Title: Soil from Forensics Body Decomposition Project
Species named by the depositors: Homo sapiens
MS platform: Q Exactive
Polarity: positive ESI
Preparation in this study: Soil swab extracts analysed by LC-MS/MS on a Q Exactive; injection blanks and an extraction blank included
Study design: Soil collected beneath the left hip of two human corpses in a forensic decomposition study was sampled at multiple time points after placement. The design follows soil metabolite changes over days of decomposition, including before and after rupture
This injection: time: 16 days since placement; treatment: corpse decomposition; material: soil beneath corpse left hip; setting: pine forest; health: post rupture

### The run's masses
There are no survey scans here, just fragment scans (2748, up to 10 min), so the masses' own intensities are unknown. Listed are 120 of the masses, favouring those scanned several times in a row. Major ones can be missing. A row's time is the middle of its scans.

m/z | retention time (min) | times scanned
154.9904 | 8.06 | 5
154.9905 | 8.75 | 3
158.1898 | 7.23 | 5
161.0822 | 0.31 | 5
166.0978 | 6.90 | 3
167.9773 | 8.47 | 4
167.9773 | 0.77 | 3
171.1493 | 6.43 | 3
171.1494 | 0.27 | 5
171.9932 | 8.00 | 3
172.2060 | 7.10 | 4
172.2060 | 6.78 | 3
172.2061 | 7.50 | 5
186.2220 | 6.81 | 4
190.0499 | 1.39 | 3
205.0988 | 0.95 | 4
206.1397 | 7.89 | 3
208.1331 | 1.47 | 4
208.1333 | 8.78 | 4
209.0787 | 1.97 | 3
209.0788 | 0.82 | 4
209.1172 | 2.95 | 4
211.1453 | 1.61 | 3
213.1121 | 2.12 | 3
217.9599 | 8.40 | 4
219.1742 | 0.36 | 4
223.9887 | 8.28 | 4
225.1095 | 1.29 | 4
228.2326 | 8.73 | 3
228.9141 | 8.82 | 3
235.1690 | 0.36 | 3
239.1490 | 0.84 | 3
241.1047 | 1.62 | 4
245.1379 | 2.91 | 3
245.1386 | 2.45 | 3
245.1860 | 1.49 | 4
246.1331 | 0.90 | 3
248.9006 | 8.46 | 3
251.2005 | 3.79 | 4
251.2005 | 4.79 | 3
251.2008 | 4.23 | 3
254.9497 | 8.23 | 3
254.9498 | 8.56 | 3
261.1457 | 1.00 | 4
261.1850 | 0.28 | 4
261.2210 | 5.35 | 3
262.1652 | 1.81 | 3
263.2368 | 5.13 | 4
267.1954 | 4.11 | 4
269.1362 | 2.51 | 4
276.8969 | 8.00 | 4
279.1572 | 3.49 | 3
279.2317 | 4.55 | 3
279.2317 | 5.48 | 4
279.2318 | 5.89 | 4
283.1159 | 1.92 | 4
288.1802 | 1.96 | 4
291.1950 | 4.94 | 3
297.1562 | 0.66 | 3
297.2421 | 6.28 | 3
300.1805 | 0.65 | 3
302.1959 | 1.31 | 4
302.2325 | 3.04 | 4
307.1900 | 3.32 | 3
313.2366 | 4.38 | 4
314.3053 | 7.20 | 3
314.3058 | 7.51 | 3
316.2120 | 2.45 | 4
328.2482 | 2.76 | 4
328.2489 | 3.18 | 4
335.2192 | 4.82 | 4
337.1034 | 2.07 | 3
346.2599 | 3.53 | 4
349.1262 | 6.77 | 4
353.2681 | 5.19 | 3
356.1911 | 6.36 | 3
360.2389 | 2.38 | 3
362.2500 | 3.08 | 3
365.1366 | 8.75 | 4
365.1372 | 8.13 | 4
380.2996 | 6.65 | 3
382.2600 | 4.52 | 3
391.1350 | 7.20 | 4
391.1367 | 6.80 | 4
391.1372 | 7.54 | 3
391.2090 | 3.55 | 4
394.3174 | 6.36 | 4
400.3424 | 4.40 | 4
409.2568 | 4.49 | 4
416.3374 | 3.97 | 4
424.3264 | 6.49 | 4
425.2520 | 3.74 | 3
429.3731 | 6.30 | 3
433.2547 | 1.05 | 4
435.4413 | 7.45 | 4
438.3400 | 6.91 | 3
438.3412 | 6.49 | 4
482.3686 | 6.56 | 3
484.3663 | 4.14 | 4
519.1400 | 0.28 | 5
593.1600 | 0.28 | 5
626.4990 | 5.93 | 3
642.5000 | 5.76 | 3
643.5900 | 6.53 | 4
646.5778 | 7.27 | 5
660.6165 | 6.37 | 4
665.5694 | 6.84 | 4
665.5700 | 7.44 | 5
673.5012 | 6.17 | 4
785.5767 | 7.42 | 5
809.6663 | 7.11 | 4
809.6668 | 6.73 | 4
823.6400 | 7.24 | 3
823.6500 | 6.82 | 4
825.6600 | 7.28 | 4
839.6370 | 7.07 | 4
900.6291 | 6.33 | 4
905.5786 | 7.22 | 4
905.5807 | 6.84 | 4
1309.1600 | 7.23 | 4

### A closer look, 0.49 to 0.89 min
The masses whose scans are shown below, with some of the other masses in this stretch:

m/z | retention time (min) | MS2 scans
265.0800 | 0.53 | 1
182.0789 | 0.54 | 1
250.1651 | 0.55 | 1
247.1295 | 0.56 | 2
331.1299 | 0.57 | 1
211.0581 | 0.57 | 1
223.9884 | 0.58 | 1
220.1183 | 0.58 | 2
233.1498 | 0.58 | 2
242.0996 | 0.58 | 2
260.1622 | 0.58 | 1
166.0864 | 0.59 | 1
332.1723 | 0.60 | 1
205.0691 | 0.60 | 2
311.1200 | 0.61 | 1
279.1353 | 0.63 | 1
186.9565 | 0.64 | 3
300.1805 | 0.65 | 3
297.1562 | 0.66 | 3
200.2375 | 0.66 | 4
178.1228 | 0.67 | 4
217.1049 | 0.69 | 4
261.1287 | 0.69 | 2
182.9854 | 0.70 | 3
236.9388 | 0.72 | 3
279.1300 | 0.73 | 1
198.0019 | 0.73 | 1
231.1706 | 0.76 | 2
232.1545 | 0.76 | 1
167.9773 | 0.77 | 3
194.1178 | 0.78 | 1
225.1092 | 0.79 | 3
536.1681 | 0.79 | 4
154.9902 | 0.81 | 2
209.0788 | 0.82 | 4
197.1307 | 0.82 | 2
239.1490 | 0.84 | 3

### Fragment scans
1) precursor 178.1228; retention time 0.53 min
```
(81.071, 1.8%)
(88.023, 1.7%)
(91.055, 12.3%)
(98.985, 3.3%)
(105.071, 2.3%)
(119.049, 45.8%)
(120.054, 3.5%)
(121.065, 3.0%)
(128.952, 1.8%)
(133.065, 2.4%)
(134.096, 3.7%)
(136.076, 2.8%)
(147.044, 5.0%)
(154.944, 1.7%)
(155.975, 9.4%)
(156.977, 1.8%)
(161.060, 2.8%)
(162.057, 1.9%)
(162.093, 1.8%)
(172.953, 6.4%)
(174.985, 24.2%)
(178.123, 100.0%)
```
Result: Composition C11H16NO+; not identified further. Confidence 1.00.
Peak formulas, by exact mass: 91.055 = C7H7+ loss of C4H9NO | 119.049 = C8H7O+ loss of C3H9N | 121.065 = C8H9O+ loss of C3H7N | 133.065 = C9H9O+ loss of C2H7N | 134.096 = C9H12N+ loss of C2H4O | 136.076 = C8H10NO+ loss of C3H6 | 178.123 = precursor

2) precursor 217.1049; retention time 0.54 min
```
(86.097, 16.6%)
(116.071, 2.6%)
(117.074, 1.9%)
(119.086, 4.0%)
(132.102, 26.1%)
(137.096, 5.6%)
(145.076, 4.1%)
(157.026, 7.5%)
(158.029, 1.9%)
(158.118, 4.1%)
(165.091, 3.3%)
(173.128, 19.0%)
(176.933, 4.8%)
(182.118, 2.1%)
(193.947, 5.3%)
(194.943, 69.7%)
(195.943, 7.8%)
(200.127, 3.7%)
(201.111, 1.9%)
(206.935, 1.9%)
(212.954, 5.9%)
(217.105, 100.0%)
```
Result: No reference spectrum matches. No confident formula. Fragments with one fitting formula: 137.096 C9H13O+, 119.086 C9H11+, 86.097 C5H12N+. Commonly read as 86.097 (leucine or isoleucine immonium), though other structures fit.

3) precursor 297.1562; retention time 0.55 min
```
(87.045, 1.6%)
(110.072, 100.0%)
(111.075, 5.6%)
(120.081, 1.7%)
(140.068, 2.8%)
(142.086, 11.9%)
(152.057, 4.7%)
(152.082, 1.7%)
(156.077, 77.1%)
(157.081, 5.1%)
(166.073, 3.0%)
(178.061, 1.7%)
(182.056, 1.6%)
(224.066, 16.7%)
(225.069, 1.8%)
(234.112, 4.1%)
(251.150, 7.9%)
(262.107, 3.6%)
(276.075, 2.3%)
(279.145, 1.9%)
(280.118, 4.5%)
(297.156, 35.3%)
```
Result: Level 3: related to the [M+H]+ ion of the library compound, CCCCC(=O)NC(Cc1c[nH]cn1)C(=O)O, with +C2H3NO (+57.0215 Da). Ion C13H21N4O4+, neutral C13H20N4O4. Treat the relationship as a lead only.
Peak formulas, by exact mass: 110.072 = C5H8N3+ | 120.081 = C8H10N+ | 142.086 = C7H12NO2+ | 152.082 = C7H10N3O+ | 156.077 = C6H10N3O2+ | 251.150 = C12H19N4O2+ loss of CH2O2 | 279.145 = C13H19N4O3+ loss of H2O | 297.156 = precursor

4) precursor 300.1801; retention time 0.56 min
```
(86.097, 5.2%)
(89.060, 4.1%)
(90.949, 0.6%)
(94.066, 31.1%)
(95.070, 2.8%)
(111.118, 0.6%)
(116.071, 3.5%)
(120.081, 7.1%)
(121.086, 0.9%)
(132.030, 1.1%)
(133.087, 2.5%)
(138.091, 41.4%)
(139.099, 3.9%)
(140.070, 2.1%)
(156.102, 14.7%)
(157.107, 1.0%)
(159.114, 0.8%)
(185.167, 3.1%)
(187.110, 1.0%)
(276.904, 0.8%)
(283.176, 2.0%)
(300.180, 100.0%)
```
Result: Rinderine, C15H25NO5, [M+H]+, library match (level 2). SMILES CC(C)C(O)(C(=O)OCC1=CCN2CCC(O)C12)C(C)O.
Peak formulas, by exact mass: 94.066 = C6H8N+ | 120.081 = C8H10N+ | 138.091 = C8H12NO+ (piece *CC1=CCN2CCC(O)C12) | 156.102 = C8H14NO2+ (piece *OCC1=CCN2CCC(O)C12) | 300.180 = precursor

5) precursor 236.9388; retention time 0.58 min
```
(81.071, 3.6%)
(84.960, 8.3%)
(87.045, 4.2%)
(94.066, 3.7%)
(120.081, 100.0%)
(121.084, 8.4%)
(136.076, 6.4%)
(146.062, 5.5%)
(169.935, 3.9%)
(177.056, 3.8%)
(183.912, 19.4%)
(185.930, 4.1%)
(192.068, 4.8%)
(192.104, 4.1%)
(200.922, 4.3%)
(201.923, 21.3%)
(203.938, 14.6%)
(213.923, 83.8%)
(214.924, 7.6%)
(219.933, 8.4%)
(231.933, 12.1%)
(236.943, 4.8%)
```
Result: Likely inorganic or metal-containing ion. Confidence 0.80.

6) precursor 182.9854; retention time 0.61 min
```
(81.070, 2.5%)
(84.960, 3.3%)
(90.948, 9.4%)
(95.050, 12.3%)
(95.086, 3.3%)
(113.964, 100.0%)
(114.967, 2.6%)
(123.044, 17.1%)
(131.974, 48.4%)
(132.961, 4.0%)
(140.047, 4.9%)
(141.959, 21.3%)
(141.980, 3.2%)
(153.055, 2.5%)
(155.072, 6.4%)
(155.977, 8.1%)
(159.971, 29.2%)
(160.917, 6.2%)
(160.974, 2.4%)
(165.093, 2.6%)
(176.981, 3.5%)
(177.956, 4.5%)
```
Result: Reads as iron adduct ion (FeC5H7N2O2+). This scan alone may not settle the call. Confidence 0.92.

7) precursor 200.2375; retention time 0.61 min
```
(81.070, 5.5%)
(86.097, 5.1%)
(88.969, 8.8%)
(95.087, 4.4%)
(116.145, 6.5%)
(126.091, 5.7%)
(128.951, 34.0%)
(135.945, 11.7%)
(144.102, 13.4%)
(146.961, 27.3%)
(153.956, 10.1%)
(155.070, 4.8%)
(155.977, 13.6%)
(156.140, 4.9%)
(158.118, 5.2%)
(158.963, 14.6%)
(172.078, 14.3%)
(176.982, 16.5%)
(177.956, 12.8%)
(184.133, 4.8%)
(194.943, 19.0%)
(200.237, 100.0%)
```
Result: Likely inorganic or metal-containing ion. Confidence 0.80.

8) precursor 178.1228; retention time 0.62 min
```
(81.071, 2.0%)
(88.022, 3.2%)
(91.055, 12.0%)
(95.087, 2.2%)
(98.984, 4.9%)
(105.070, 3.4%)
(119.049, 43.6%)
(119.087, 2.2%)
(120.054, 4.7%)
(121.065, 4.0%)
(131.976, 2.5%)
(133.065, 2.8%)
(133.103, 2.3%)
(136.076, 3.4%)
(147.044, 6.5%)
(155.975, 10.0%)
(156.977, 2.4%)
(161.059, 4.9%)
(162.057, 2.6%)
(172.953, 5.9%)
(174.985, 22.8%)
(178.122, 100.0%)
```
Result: Composition C11H16NO+; not identified further.

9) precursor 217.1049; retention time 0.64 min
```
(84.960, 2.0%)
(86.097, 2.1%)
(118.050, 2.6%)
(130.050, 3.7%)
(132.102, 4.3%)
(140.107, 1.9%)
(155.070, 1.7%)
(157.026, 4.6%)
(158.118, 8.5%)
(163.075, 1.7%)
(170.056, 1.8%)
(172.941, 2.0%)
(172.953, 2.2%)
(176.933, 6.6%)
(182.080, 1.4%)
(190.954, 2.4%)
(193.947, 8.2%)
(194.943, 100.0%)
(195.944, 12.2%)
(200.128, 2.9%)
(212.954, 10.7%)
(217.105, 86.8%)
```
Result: Likely inorganic or metal-containing ion. Confidence 0.80.

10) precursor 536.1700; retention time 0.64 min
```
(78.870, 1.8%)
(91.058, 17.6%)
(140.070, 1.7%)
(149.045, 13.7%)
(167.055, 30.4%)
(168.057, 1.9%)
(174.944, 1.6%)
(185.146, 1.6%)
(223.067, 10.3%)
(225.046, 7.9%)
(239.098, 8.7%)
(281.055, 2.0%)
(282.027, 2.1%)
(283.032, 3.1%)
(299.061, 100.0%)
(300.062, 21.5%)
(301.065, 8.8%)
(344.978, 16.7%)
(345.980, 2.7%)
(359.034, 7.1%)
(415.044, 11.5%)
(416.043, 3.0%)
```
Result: Likely siloxane background ion. Confidence 0.95.

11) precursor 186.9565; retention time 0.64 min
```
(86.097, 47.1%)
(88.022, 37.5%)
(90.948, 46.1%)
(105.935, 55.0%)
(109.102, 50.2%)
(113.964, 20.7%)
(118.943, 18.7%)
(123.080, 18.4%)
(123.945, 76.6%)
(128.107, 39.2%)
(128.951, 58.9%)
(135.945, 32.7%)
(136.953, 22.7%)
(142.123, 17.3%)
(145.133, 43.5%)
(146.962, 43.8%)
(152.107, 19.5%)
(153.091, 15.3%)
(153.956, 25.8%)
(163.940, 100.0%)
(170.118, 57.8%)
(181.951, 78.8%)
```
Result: Likely inorganic or metal-containing ion. Confidence 0.80.

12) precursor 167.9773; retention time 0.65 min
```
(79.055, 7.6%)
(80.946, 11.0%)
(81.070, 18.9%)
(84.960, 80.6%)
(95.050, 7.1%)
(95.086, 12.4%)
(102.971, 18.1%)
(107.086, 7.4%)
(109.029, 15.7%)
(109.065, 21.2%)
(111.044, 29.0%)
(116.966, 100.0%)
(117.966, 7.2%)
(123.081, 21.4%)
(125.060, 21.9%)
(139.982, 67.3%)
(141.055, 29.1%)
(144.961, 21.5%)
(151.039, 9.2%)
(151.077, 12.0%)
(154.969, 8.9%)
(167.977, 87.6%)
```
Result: Likely inorganic or metal-containing ion. Confidence 0.80.

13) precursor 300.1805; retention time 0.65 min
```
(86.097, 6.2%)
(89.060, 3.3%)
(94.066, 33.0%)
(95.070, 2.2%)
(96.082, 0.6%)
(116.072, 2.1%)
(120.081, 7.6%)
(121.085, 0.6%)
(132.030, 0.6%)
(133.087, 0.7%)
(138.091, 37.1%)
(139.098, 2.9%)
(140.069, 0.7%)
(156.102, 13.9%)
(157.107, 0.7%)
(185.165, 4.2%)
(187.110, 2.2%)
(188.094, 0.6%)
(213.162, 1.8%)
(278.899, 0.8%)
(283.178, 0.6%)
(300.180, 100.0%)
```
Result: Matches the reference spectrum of Rinderine. Formula C15H25NO5, ion [M+H]+, structure CC(C)C(O)(C(=O)OCC1=CCN2CCC(O)C12)C(C)O.
Peak formulas, by exact mass: 94.066 = C6H8N+ | 120.081 = C8H10N+ | 138.091 = C8H12NO+ (piece *CC1=CCN2CCC(O)C12) | 156.102 = C8H14NO2+ (piece *OCC1=CCN2CCC(O)C12) | 300.180 = precursor

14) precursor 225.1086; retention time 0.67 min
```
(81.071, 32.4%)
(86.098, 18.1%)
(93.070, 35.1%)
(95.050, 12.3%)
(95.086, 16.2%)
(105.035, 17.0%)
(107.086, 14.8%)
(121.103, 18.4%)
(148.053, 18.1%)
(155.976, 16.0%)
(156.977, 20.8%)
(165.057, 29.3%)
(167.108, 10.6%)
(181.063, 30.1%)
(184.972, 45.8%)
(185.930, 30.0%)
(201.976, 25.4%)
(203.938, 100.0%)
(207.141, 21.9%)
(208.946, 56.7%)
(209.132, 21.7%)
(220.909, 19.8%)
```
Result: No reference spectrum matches. No confident formula. Fragments with one fitting formula: 81.071 C6H9+.

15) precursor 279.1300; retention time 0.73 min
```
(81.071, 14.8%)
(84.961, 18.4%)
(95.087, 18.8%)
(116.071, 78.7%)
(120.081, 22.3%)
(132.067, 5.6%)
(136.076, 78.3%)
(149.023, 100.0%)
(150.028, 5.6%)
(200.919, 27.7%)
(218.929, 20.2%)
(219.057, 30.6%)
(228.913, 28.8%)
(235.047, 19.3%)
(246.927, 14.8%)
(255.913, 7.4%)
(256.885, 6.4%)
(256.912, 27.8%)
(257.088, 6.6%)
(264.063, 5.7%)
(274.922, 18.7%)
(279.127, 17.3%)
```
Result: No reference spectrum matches. No confident formula. Fragments with one fitting formula: 136.076 C8H10NO+, 120.081 C8H10N+, 116.071 C5H10NO2+. Commonly read as 136.076 (tyrosine immonium), 120.081 (phenylalanine immonium), though other structures fit.

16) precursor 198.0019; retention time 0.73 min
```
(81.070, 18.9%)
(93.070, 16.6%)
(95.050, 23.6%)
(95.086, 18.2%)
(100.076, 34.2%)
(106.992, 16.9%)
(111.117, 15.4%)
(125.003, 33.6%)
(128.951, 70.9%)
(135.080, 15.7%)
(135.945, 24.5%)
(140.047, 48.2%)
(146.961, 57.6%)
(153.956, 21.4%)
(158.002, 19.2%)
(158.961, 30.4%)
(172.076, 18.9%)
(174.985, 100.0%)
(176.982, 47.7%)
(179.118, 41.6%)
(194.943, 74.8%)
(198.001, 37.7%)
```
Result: Reads as calcium adduct ion (CaC7H10O2S+). Confidence 0.71.

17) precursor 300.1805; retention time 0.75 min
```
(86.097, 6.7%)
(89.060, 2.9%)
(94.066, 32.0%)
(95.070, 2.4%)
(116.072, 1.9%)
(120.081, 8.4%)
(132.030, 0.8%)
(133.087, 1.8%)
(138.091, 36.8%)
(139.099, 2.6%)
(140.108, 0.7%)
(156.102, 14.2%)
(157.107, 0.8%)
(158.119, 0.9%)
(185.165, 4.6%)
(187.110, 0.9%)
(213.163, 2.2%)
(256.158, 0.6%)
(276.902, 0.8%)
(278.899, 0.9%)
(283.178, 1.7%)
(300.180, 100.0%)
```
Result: Rinderine, C15H25NO5, [M+H]+, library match (level 2). SMILES CC(C)C(O)(C(=O)OCC1=CCN2CCC(O)C12)C(C)O.
Peak formulas, by exact mass: 94.066 = C6H8N+ | 120.081 = C8H10N+ | 138.091 = C8H12NO+ (piece *CC1=CCN2CCC(O)C12) | 156.102 = C8H14NO2+ (piece *OCC1=CCN2CCC(O)C12) | 300.180 = precursor

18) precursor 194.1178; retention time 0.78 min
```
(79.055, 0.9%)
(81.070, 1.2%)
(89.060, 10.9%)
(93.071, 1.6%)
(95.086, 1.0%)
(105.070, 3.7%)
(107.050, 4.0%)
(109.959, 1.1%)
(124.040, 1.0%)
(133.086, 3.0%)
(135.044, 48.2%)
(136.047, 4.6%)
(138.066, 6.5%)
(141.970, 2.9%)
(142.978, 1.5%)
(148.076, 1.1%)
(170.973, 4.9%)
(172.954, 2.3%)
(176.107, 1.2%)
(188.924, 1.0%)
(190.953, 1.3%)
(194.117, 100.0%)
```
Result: Composition C11H16NO2+; not identified further. Confidence 0.99.
Peak formulas, by exact mass: 105.070 = C8H9+ loss of C3H7NO2 | 107.050 = C7H7O+ loss of C4H9NO | 135.044 = C8H7O2+ loss of C3H9N | 194.117 = precursor

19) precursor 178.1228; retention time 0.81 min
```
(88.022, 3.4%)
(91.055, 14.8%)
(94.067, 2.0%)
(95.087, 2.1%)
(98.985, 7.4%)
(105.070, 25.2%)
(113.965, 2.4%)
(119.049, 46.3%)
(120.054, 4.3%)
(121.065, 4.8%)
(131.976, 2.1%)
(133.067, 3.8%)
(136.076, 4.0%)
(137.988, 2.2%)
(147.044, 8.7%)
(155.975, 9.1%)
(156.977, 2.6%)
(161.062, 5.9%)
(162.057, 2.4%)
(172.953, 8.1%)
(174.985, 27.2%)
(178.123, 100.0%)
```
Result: Composition C11H16NO+; not identified further. Confidence 0.93.
Peak formulas, by exact mass: 91.055 = C7H7+ loss of C4H9NO | 105.070 = C8H9+ loss of C3H7NO | 119.049 = C8H7O+ loss of C3H9N | 121.065 = C8H9O+ loss of C3H7N | 136.076 = C8H10NO+ loss of C3H6 | 178.123 = precursor

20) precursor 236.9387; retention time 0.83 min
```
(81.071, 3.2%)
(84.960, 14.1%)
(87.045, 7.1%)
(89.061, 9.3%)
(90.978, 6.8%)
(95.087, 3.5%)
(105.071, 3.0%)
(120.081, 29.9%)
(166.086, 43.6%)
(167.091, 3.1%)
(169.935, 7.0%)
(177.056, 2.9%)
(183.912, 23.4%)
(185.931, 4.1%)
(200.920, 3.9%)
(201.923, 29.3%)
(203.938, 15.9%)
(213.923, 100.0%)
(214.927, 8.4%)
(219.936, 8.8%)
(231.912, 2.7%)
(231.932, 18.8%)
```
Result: Likely inorganic or metal-containing ion. Confidence 0.80.

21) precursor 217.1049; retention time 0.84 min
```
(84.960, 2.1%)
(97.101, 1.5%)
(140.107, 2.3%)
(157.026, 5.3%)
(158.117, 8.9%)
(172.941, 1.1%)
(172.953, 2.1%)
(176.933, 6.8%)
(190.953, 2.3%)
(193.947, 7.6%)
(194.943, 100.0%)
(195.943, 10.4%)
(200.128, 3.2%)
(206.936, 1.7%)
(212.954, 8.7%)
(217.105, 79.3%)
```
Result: Likely inorganic or metal-containing ion. Confidence 0.80.

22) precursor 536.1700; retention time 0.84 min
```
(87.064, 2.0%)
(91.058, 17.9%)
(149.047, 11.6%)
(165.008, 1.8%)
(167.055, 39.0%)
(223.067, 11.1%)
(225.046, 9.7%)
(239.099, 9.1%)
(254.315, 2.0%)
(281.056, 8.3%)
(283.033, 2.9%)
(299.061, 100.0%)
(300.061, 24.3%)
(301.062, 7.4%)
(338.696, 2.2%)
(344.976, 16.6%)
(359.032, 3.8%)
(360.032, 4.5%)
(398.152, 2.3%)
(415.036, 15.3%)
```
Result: Likely siloxane background ion. Confidence 0.95.

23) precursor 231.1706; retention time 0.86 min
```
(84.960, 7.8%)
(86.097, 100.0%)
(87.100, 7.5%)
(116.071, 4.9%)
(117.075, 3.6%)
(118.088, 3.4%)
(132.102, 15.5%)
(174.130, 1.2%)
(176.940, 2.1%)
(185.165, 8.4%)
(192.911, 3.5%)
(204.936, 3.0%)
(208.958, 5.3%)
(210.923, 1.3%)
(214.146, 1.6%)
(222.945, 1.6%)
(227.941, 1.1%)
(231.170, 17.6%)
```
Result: C11H23N2O3+; most likely C11H22N2O3 as [M+H]+. No structure assigned. Confidence 0.92. Class: Carboxylic acids and derivatives. This scan alone may not settle the call.
Peak formulas, by exact mass: 86.097 = C5H12N+ | 116.071 = C5H10NO2+ | 132.102 = C6H14NO2+ loss of C5H9NO | 185.165 = C10H21N2O+ loss of CH2O2 | 231.170 = precursor
Possible structures for C11H22N2O3 [M+H]+ (probability): Valylleucine, CC(C)CC(NC(=O)C(N)C(C)C)C(=O)O 0.05 | ValylIsoleucine, CCC(C)C(NC(=O)C(N)C(C)C)C(=O)O 0.05 | not listed 0.90

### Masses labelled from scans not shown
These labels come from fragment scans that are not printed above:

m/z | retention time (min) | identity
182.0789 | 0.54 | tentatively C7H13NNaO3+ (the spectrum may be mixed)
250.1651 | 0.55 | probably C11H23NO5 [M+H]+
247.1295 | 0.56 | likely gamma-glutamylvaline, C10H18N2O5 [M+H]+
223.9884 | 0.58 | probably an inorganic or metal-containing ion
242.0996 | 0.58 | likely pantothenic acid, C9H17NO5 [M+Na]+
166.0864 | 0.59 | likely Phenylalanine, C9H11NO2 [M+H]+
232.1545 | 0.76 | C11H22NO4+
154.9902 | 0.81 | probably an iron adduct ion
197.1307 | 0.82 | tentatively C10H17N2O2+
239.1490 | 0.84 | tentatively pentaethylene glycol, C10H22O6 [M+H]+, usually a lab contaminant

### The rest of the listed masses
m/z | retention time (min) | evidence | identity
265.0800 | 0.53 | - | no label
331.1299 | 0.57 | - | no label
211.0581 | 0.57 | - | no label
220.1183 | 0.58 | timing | probably [M+H]+ of the molecule that gives 242.0996 (likely pantothenic acid)
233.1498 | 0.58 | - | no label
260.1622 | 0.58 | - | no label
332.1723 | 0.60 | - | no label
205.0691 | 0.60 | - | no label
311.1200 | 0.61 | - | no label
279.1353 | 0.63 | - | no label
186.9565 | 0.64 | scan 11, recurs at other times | probably an inorganic or metal-containing ion (perhaps background, or a peak's tail)
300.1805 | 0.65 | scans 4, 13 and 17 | putatively Rinderine, C15H25NO5 [M+H]+
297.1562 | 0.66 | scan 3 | probably C13H20N4O4 [M+H]+
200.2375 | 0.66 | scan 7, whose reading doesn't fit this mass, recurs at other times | no label (perhaps background, or a peak's tail)
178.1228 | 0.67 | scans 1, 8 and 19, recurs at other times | C11H16NO+ (perhaps background, or a peak's tail)
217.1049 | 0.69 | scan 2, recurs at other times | no label (perhaps background, or a peak's tail)
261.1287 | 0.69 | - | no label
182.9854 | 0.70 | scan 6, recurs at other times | probably an iron adduct ion (perhaps background, or a peak's tail)
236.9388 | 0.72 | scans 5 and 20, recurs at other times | probably an inorganic or metal-containing ion (perhaps background, or a peak's tail)
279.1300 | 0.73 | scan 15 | no label
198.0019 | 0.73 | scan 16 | probably a calcium adduct ion
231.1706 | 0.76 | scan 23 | probably C11H22N2O3 [M+H]+
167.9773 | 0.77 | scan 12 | probably an inorganic or metal-containing ion
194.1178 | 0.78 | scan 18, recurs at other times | C11H16NO2+ (perhaps background, or a peak's tail)
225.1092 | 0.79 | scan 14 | no label
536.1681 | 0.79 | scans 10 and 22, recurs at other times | probably a siloxane background ion (perhaps background, or a peak's tail)
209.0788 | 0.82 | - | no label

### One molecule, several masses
- At 0.58 min, 2 masses probably come from one molecule, likely pantothenic acid (C9H17NO5): 242.0996 [M+Na]+ and 220.1183 [M+H]+.